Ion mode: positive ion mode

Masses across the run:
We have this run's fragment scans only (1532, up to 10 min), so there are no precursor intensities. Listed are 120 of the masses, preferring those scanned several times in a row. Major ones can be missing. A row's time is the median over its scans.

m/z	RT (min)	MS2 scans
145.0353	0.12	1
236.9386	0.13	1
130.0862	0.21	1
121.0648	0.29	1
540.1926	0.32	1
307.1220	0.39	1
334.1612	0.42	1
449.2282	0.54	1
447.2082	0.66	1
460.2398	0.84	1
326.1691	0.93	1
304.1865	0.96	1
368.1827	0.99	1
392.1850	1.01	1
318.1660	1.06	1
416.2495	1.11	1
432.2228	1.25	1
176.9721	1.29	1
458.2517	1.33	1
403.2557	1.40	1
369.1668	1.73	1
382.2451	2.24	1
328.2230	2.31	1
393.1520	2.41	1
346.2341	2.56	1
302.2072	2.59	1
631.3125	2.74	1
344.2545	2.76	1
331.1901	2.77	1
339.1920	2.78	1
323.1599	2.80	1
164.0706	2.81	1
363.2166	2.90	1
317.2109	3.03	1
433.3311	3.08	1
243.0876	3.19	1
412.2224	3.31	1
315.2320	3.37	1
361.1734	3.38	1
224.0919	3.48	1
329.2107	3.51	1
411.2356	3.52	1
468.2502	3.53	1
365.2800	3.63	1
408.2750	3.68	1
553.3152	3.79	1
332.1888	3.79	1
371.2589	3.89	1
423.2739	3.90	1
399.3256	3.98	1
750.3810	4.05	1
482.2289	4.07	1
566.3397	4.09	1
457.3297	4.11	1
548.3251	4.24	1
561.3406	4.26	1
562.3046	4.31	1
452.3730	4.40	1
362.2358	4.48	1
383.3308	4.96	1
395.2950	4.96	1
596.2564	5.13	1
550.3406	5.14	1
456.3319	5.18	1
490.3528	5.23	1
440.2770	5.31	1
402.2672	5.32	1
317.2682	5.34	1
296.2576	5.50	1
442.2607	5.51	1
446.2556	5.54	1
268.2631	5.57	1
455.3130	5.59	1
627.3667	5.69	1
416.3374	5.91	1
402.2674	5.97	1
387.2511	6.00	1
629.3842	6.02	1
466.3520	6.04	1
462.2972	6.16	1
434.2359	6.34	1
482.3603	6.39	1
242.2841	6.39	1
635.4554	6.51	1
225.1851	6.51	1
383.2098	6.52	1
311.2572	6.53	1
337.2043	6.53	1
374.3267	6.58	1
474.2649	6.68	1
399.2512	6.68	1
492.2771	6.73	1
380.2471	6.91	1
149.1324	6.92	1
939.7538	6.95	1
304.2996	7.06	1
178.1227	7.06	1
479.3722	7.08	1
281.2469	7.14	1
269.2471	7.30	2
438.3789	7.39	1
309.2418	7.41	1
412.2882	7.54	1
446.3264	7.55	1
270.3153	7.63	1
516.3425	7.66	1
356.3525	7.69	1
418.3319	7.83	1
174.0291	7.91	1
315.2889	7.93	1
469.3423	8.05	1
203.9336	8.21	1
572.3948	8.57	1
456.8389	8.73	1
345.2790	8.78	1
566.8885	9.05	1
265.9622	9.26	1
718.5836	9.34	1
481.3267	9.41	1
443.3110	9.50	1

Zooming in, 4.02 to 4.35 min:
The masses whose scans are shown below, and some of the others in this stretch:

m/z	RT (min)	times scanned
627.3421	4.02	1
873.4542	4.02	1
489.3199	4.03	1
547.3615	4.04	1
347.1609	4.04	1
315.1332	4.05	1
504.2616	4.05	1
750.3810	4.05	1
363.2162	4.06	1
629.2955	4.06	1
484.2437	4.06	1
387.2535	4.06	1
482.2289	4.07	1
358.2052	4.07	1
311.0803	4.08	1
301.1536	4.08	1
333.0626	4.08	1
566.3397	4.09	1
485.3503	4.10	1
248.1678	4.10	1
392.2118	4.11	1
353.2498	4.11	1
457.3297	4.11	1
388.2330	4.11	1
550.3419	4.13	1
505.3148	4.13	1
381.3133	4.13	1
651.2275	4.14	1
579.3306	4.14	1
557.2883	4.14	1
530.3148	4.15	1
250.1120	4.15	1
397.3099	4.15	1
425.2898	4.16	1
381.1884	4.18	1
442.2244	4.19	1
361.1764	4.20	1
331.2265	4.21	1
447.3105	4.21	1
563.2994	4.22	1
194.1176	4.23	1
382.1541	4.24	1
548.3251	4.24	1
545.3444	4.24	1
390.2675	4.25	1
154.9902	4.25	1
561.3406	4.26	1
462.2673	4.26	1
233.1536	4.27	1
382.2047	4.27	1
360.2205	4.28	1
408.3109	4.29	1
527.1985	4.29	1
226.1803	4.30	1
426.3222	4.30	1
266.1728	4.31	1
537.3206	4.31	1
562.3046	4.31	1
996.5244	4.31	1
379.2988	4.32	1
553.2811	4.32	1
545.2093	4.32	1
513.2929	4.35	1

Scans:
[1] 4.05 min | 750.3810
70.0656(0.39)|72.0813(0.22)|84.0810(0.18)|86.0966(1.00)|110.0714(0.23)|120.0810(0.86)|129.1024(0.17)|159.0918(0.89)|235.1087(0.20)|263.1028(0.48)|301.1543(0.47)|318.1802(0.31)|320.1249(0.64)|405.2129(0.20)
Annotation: Likely formula C38H51N7O9 ([M+H]+, ion C38H52N7O9+). Estimated probability 0.93. Likely class: Polypeptides.
Annotated peaks: 70.0656 = C4H8N+; 72.0813 = C4H10N+; 84.0810 = C5H10N+; 86.0966 = C5H12N+; 110.0714 = C5H8N3+; 120.0810 = C8H10N+; 129.1024 = C6H13N2O+; 159.0918 = C10H11N2+; 235.1087 = C12H15N2O3+; 301.1543 = C17H21N2O3+

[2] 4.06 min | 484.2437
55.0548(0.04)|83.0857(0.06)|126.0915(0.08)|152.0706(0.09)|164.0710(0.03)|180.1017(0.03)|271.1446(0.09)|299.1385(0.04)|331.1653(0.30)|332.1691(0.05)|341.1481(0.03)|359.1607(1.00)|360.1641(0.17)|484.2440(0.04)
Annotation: Composition C26H34N3O6+; not identified further. Estimated probability 0.98. Likely class: Tetrapyrroles and derivatives.
Annotated peaks: 83.0857 = C6H11+; 126.0915 = C7H12NO+; 152.0706 = C8H10NO2+; 271.1446 = C16H19N2O2+; 331.1653 = C18H23N2O4+; 359.1607 = C19H23N2O5+; 484.2440 = precursor

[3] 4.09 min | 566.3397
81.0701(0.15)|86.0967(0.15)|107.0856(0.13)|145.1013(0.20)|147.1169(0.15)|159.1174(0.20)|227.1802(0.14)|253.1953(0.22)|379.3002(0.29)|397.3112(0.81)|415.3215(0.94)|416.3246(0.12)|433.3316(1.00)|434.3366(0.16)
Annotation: Ion formula probably C27H52NO9S+.

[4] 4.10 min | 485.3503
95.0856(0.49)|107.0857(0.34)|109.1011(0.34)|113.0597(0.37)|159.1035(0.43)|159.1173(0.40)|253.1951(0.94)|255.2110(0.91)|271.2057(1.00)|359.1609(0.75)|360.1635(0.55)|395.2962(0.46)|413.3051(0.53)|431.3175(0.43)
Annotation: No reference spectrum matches. No confident formula. Neutral losses: 3 H2O to 431.3175. Fragments with one fitting formula: 159.1173 C12H15+, 109.1011 C8H13+, 107.0857 C8H11+, 95.0856 C7H11+.

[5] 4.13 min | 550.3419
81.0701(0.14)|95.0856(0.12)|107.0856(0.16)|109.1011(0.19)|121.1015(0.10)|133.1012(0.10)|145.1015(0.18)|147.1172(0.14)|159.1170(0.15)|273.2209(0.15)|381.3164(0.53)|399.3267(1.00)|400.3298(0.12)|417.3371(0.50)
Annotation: Likely formula C27H48O8S ([M+NH4]+, ion C27H52NO8S+).

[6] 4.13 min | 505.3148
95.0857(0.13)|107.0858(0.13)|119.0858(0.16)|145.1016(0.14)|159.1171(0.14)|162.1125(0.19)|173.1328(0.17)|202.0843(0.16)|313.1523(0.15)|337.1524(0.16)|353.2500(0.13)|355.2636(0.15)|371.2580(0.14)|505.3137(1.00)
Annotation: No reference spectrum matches. No confident formula. Fragments with one fitting formula: 173.1328 C13H17+, 159.1171 C12H15+, 145.1016 C11H13+, 119.0858 C9H11+, 107.0858 C8H11+, 95.0857 C7H11+.

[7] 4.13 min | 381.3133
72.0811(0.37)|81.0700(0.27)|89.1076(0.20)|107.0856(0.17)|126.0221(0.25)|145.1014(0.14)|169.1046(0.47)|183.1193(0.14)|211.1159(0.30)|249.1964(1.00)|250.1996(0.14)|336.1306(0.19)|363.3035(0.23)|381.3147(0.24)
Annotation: Ion formula probably C27H41O+. Possibly formed in the source. Much of the strong signal is not assigned to this ion.

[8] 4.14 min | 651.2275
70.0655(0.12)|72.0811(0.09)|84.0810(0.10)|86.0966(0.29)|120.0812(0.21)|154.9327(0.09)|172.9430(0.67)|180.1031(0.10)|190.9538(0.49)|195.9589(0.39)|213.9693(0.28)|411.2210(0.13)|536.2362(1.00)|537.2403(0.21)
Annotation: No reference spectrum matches. No confident formula. Fragments with one fitting formula: 120.0812 C8H10N+, 86.0966 C5H12N+, 84.0810 C5H10N+, 72.0811 C4H10N+, 70.0655 C4H8N+.

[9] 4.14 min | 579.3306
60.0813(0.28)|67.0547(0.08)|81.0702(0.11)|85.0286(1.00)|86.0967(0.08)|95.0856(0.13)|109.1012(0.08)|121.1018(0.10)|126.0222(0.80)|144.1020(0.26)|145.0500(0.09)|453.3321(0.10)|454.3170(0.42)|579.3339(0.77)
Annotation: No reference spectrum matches. No confident formula. Fragments with one fitting formula: 121.1018 C9H13+, 109.1012 C8H13+, 95.0856 C7H11+, 86.0967 C5H12N+, 85.0286 C4H5O2+, 81.0702 C6H9+, 67.0547 C5H7+, 60.0813 C3H10N+.

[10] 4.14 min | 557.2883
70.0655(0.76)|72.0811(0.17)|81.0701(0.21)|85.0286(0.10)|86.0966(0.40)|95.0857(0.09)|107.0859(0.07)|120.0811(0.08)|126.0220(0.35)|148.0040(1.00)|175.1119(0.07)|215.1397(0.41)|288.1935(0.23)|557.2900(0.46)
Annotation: Likely formula C25H46N2O8S ([M+Na]+, ion C25H46N2NaO8S+). This ion alone may not settle the call. Estimated probability 0.73.
Annotated peaks: 70.0655 = C4H8N+; 72.0811 = C4H10N+; 81.0701 = C6H9+; 85.0286 = C4H5O2+; 86.0966 = C5H12N+; 95.0857 = C7H11+; 107.0859 = C8H11+; 120.0811 = C8H10N+; 126.0220 = C2H8NO3S+; 175.1119 = C12H15O+; 288.1935 = C16H27NNaO2+; 557.2900 = precursor

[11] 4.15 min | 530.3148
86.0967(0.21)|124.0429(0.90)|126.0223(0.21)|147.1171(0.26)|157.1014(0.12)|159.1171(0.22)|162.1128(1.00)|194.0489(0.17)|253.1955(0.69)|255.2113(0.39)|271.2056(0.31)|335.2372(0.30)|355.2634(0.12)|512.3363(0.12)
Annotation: Likely formula C27H47NO7S ([M+H]+, ion C27H48NO7S+). Estimated probability 0.89. Likely class: Steroids and steroid derivatives.
Annotated peaks: 86.0967 = C5H12N+; 124.0429 = C3H10NO2S+; 126.0223 = C2H8NO3S+; 147.1171 = C11H15+; 157.1014 = C12H13+; 159.1171 = C12H15+; 162.1128 = C7H16NO3+; 194.0489 = C6H12NO4S+; 253.1955 = C19H25+; 255.2113 = C19H27+; 271.2056 = C19H27O+; 335.2372 = C24H31O+; 355.2634 = C24H35O2+

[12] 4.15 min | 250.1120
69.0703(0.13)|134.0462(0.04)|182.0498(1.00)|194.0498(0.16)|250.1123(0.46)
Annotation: [M+H]+ of C11H15N5S; best candidate, uncertain: N-(3-methylbut-2-enyl)-2-methylsulfanyl-7H-purin-6-amine, CSc1nc(NCC=C(C)C)c2[nH]cnc2n1. Estimated probability 0.62.
Ranked candidates for C11H15N5S [M+H]+: N-(3-methylbut-2-enyl)-2-methylsulfanyl-7H-purin-6-amine, CSc1nc(NCC=C(C)C)c2[nH]cnc2n1 62%; none of these 38%
Annotated peaks: 69.0703 = C5H9+; 182.0498 = C6H8N5S+; 194.0498 = C7H8N5S+; 250.1123 = precursor

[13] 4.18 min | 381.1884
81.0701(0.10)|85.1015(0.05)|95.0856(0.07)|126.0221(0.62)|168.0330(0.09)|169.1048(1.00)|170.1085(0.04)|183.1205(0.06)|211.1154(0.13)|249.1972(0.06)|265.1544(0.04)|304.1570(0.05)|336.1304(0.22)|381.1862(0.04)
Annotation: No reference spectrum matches. Candidate ion formulas, none certain: C16H33N2O4S2+, score 0.13. Neutral losses: C2H7N to 336.1304. Fragments with one fitting formula: 95.0856 C7H11+, 81.0701 C6H9+.

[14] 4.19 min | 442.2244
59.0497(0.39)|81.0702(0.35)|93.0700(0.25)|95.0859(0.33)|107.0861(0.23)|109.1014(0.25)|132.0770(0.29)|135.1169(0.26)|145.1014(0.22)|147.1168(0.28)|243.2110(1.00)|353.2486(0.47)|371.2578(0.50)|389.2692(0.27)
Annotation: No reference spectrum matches. No confident formula. Fragments with one fitting formula: 147.1168 C11H15+, 145.1014 C11H13+, 135.1169 C10H15+, 109.1014 C8H13+, 107.0861 C8H11+, 95.0859 C7H11+, 93.0700 C7H9+, 81.0702 C6H9+, 59.0497 C3H7O+.

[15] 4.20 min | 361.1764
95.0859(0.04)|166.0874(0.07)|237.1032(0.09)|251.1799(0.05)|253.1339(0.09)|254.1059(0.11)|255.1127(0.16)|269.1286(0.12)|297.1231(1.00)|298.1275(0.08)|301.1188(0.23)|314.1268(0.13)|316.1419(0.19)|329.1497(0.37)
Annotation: Likely formula C19H24N2O5 ([M+H]+, ion C19H25N2O5+). Estimated probability 0.85.
Annotated peaks: 95.0859 = C7H11+; 253.1339 = C16H17N2O+; 254.1059 = C15H14N2O2+•; 255.1127 = C15H15N2O2+; 269.1286 = C16H17N2O2+; 297.1231 = C17H17N2O3+; 301.1188 = C16H17N2O4+; 314.1268 = C17H18N2O4+•; 316.1419 = C17H20N2O4+•; 329.1497 = C18H21N2O4+

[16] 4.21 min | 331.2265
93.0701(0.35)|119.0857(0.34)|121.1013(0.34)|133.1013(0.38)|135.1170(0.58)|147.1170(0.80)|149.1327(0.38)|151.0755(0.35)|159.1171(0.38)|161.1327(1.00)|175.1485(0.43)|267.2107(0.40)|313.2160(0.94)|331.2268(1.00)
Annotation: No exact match. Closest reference: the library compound, CC(CC(=O)O)C1CCC2C3CC(O)C4CC(O)CCC4(C)C3CCC12C ([M+H-H2O]+ 361.2737), shifted by -30.0470 (-C2H6). That gives C21H31O3+. The link is tentative.
Annotated peaks: 119.0857 = C9H11+; 121.1013 = C9H13+; 133.1013 = C10H13+; 135.1170 = C10H15+; 147.1170 = C11H15+; 149.1327 = C11H17+; 151.0755 = C9H11O2+; 159.1171 = C12H15+; 161.1327 = C12H17+; 175.1485 = C13H19+; 313.2160 = C21H29O2+; 331.2268 = precursor

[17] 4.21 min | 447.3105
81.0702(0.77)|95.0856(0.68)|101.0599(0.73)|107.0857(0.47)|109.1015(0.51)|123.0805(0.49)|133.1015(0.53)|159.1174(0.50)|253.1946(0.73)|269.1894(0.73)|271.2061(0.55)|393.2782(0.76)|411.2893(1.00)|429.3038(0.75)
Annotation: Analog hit: cholic acid | CC(CCC(=O)O)C1CCC2C3C(O)CC4CC(O)CCC4(C)C3CC(O)C12C | [M+H-H2O]+ | delta +56.0262 | +C3H4O. That gives C27H43O5+. The scaffold is a hypothesis.
Annotated peaks: 81.0702 = C6H9+; 95.0856 = C7H11+; 101.0599 = C5H9O2+; 107.0857 = C8H11+; 109.1015 = C8H13+; 123.0805 = C8H11O+; 133.1015 = C10H13+; 159.1174 = C12H15+; 269.1894 = C19H25O+; 271.2061 = C19H27O+; 393.2782 = C27H37O2+; 411.2893 = C27H39O3+

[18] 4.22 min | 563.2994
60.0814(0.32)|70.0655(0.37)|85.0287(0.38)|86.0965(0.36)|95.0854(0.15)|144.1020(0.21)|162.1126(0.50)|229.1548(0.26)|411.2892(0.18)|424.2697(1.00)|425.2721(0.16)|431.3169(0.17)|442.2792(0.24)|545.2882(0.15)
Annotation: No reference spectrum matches. Candidate ion formulas, none certain: C26H47N2O9S+, score 0.15. Neutral losses: H2O to 545.2882. Fragments with one fitting formula: 95.0854 C7H11+, 86.0965 C5H12N+, 85.0287 C4H5O2+, 70.0655 C4H8N+, 60.0814 C3H10N+.

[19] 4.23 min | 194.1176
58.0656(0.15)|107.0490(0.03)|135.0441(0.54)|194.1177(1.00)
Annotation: [M]+ of C11H16NO2; best candidate, uncertain: (4-carboxyphenyl)methyl-trimethylazanium, C[N+](C)(C)Cc1ccc(C(=O)O)cc1. Estimated probability 0.57.
Ranked candidates for C11H16NO2 [M]+: (4-carboxyphenyl)methyl-trimethylazanium, C[N+](C)(C)Cc1ccc(C(=O)O)cc1 57%; (3-carboxyphenyl)methyl-trimethylazanium, C[N+](C)(C)Cc1cccc(C(=O)O)c1 6%; none of these 37%
Annotated peaks: 58.0656 = C3H8N+; 107.0490 = C7H7O+; 135.0441 = C8H7O2+; 194.1177 = precursor

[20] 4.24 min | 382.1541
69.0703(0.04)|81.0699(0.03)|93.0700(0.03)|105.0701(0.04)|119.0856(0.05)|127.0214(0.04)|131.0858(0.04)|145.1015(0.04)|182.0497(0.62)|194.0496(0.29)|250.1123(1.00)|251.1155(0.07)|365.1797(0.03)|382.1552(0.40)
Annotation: Likely CSc1nc(NCC=C(C)C)c2ncn(C3OC(CO)C(O)C3O)c2n1 (C16H23N5O4S, [M+H]+). Estimated probability 0.73. Likely class: Purine nucleosides.
Ranked candidates for C16H23N5O4S [M+H]+: CSc1nc(NCC=C(C)C)c2ncn(C3OC(CO)C(O)C3O)c2n1 73%; none of these 27%
Annotated peaks: 119.0856 = C9H11+; 127.0214 = C6H7OS+; 131.0858 = C10H11+; 145.1015 = C11H13+; 182.0497 = C6H8N5S+; 194.0496 = C7H8N5S+; 250.1123 = C11H16N5S+; 382.1552 = precursor

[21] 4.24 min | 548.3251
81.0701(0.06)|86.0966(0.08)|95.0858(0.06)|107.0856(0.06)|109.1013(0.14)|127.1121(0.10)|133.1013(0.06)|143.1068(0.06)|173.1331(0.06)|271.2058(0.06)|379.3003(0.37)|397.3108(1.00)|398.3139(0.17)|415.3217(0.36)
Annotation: Ion formula probably C27H50NO8S+.

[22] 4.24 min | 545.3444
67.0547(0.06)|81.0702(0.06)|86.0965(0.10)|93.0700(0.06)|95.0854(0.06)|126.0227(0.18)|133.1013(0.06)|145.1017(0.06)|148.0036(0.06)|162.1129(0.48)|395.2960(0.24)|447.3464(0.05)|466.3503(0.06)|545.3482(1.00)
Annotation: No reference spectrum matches. Candidate ion formulas, none certain: C28H53N2O4S2+, score 0.14. Fragments with one fitting formula: 162.1129 C7H16NO3+, 145.1017 C11H13+, 133.1013 C10H13+, 95.0854 C7H11+, 93.0700 C7H9+, 86.0965 C5H12N+, 81.0702 C6H9+, 67.0547 C5H7+.

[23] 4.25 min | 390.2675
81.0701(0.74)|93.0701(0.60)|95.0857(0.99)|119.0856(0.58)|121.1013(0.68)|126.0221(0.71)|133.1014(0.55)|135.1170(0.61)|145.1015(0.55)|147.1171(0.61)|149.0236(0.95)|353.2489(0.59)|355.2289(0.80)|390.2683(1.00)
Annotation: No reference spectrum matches. Candidate ion formulas, none certain: C20H40NO4S+, score 0.85. If right, neutral C20H39NO4S, [M+H]+. Under C20H40NO4S+: assigned product ions: 355.2289 C20H35O3S+, 147.1171 C11H15+, 145.1015 C11H13+, 135.1170 C10H15+, 133.1014 C10H13+, 126.0221 C2H8NO3S+, 121.1013 C9H13+, 119.0856 C9H11+, 95.0857 C7H11+, 93.0701 C7H9+, 81.0701 C6H9+.

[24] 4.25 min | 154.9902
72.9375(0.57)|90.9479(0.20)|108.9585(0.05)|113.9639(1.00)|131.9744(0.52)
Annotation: Reads as inorganic or metal-containing ion. Estimated probability 0.80.

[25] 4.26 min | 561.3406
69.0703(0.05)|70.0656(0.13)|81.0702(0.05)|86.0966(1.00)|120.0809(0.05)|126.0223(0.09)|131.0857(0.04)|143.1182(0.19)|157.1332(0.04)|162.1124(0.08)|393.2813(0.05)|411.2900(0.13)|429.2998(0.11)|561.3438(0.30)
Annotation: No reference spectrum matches. No confident formula. Neutral losses: C5H8O4 to 429.2998. Fragments with one fitting formula: 143.1182 C7H15N2O+, 86.0966 C5H12N+, 70.0656 C4H8N+.

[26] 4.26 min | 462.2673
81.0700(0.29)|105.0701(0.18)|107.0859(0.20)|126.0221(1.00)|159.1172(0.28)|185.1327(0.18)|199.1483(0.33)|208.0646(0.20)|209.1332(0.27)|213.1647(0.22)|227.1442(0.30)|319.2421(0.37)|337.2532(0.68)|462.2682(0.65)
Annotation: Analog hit: (((7a,12b)-7,12-dihydroxy-24-oxocholan-24-yl)amino)ethanesulfonic acid | CC(CCC(=O)NCCS(=O)(=O)O)C1CCC2C3C(O)CC4CCCCC4(C)C3CC(O)C12C | [M+H-2H2O]+ | delta -2.0157 | -H2. That gives C26H40NO4S+. Treat the relationship as a lead only.
Annotated peaks: 81.0700 = C6H9+; 105.0701 = C8H9+; 107.0859 = C8H11+; 126.0221 = C2H8NO3S+; 159.1172 = C12H15+; 185.1327 = C14H17+; 199.1483 = C15H19+; 208.0646 = C7H14NO4S+; 209.1332 = C16H17+; 213.1647 = C16H21+; 227.1442 = C16H19O+; 319.2421 = C24H31+; 337.2532 = C24H33O+; 462.2682 = precursor

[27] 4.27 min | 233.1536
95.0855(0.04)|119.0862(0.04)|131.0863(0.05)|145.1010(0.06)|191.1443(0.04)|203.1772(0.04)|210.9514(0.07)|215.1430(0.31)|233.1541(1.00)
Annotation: Composition C15H21O2+; not identified further. Estimated probability 0.99.
Annotated peaks: 95.0855 = C7H11+; 119.0862 = C9H11+; 131.0863 = C10H11+; 145.1010 = C11H13+; 215.1430 = C15H19O+; 233.1541 = precursor

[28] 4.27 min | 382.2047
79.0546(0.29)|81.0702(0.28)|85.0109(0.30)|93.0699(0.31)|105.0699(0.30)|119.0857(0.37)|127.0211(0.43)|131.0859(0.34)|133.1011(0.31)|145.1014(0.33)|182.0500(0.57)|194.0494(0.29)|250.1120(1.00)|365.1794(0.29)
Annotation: Ion formula probably C20H32NO4S+. Estimated probability 0.70.
Annotated peaks: 79.0546 = C6H7+; 81.0702 = C6H9+; 85.0109 = C4H5S+; 93.0699 = C7H9+; 105.0699 = C8H9+; 119.0857 = C9H11+; 127.0211 = C6H7OS+; 131.0859 = C10H11+; 133.1011 = C10H13+; 145.1014 = C11H13+; 194.0494 = C6H12NO4S+; 250.1120 = C10H20NO4S+; 365.1794 = C20H29O4S+

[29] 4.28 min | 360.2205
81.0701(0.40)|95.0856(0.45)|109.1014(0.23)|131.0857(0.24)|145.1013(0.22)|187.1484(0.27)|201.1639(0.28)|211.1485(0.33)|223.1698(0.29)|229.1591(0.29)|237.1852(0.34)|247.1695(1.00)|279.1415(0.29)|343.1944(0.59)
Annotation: Ion formula probably C18H34NO4S+. Estimated probability 0.76.
Annotated peaks: 81.0701 = C6H9+; 95.0856 = C7H11+; 109.1014 = C8H13+; 131.0857 = C10H11+; 145.1013 = C11H13+; 187.1484 = C14H19+; 201.1639 = C15H21+; 211.1485 = C16H19+; 223.1698 = C14H23O2+; 229.1591 = C16H21O+; 237.1852 = C15H25O2+; 247.1695 = C16H23O2+; 279.1415 = C16H23O2S+; 343.1944 = C18H31O4S+

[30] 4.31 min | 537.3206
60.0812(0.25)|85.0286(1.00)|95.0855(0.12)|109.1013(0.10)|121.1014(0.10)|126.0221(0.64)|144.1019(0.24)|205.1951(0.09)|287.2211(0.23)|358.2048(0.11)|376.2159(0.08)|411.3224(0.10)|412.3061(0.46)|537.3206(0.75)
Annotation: Likely formula C25H48N2O8S ([M+H]+, ion C25H49N2O8S+). Estimated probability 0.98. Likely class: Fatty Acyls.
Ranked candidates for C25H48N2O8S [M+H]+: C[N+](C)(C)CC(CC(=O)[O-])OC(=O)CCCCCCCCCCCCCCC(=O)NCCS(=O)(=O)O (in silico) 21%; none of these 79%
Annotated peaks: 60.0812 = C3H10N+; 85.0286 = C4H5O2+; 95.0855 = C7H11+; 109.1013 = C8H13+; 121.1014 = C9H13+; 126.0221 = C2H8NO3S+; 144.1019 = C7H14NO2+; 205.1951 = C15H25+; 287.2211 = C16H31O4+; 358.2048 = C18H32NO4S+; 376.2159 = C18H34NO5S+; 411.3224 = C23H43N2O4+; 412.3061 = C23H42NO5+; 537.3206 = precursor

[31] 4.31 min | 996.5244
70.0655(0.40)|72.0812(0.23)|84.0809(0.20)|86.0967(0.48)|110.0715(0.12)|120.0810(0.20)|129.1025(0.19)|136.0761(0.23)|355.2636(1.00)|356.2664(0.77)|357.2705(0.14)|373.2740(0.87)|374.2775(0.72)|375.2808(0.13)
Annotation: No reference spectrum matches. No confident formula. Fragments with one fitting formula: 136.0761 C8H10NO+, 129.1025 C6H13N2O+, 120.0810 C8H10N+, 86.0967 C5H12N+, 84.0809 C5H10N+, 72.0812 C4H10N+, 70.0655 C4H8N+.

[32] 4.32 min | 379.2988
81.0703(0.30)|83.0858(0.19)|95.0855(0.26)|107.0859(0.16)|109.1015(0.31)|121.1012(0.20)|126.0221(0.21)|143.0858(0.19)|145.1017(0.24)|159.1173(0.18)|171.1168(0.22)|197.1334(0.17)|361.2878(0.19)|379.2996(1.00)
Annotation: Composition C27H39O+; not identified further. Estimated probability 1.00. Likely class: Steroids and steroid derivatives.
Annotated peaks: 81.0703 = C6H9+; 83.0858 = C6H11+; 95.0855 = C7H11+; 107.0859 = C8H11+; 109.1015 = C8H13+; 121.1012 = C9H13+; 143.0858 = C11H11+; 145.1017 = C11H13+; 159.1173 = C12H15+; 171.1168 = C13H15+; 197.1334 = C15H17+; 361.2878 = C27H37+; 379.2996 = precursor

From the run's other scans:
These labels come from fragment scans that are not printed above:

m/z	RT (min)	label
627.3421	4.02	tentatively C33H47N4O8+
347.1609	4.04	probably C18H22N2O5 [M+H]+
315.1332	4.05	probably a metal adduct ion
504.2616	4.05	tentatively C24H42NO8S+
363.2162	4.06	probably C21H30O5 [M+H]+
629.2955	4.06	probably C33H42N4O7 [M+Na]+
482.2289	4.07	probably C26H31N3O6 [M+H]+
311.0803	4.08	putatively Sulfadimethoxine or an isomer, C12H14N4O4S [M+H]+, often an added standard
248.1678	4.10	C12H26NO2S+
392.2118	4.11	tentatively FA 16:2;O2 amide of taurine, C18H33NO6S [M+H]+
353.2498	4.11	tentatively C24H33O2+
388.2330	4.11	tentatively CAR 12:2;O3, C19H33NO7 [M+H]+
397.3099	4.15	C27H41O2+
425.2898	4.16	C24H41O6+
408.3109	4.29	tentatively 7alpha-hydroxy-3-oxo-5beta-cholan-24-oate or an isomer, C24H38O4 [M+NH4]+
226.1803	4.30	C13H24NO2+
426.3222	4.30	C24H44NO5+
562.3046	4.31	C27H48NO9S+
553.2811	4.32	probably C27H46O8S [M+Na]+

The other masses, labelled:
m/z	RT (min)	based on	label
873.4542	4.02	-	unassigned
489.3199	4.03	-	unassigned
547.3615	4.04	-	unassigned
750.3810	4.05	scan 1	probably C38H51N7O9 [M+H]+
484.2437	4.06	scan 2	C26H34N3O6+
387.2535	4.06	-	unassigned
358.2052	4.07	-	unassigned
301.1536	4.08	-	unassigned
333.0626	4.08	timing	probably [M+Na]+ of the molecule that gives 311.0803 (putatively Sulfadimethoxine or an isomer), often an added standard
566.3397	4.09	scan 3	tentatively C27H52NO9S+
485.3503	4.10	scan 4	unassigned
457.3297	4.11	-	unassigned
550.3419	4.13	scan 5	probably C27H48O8S [M+NH4]+
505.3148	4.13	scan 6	unassigned
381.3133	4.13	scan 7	tentatively C27H41O+ (the spectrum may be mixed)
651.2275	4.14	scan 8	unassigned
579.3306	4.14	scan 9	unassigned
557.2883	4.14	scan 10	probably C25H46N2O8S [M+Na]+
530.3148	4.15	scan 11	probably C27H47NO7S [M+H]+
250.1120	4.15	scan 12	tentatively N-(3-methylbut-2-enyl)-2-methylsulfanyl-7H-purin-6-amine, C11H15N5S [M+H]+
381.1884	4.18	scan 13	unassigned
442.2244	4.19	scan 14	unassigned
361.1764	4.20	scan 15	probably C19H24N2O5 [M+H]+
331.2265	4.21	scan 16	C21H31O3+
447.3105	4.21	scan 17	C27H43O5+
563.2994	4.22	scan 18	unassigned
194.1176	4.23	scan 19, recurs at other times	tentatively (4-carboxyphenyl)methyl-trimethylazanium, C11H16NO2 [M]+, usually a lab contaminant (perhaps background, or a peak's tail)
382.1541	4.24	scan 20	likely CSc1nc(NCC=C(C)C)c2ncn(C3OC(CO)C(O)C3O)c2n1, C16H23N5O4S [M+H]+
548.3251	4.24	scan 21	tentatively C27H50NO8S+
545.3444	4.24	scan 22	unassigned
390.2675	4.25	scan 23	unassigned
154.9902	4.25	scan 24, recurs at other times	probably an inorganic or metal-containing ion (perhaps background, or a peak's tail)
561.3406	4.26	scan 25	unassigned
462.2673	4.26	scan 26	C26H40NO4S+
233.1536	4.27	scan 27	C15H21O2+
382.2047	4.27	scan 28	tentatively C20H32NO4S+
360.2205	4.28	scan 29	tentatively C18H34NO4S+
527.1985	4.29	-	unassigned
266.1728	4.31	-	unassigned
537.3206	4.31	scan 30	probably C25H48N2O8S [M+H]+
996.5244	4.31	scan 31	unassigned
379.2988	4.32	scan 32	C27H39O+
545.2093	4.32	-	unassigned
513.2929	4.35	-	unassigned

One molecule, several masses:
- At 4.08 min, 2 masses probably come from one molecule, putatively Sulfadimethoxine or an isomer (C12H14N4O4S), often an added standard: 311.0803 [M+H]+ and 333.0626 [M+Na]+.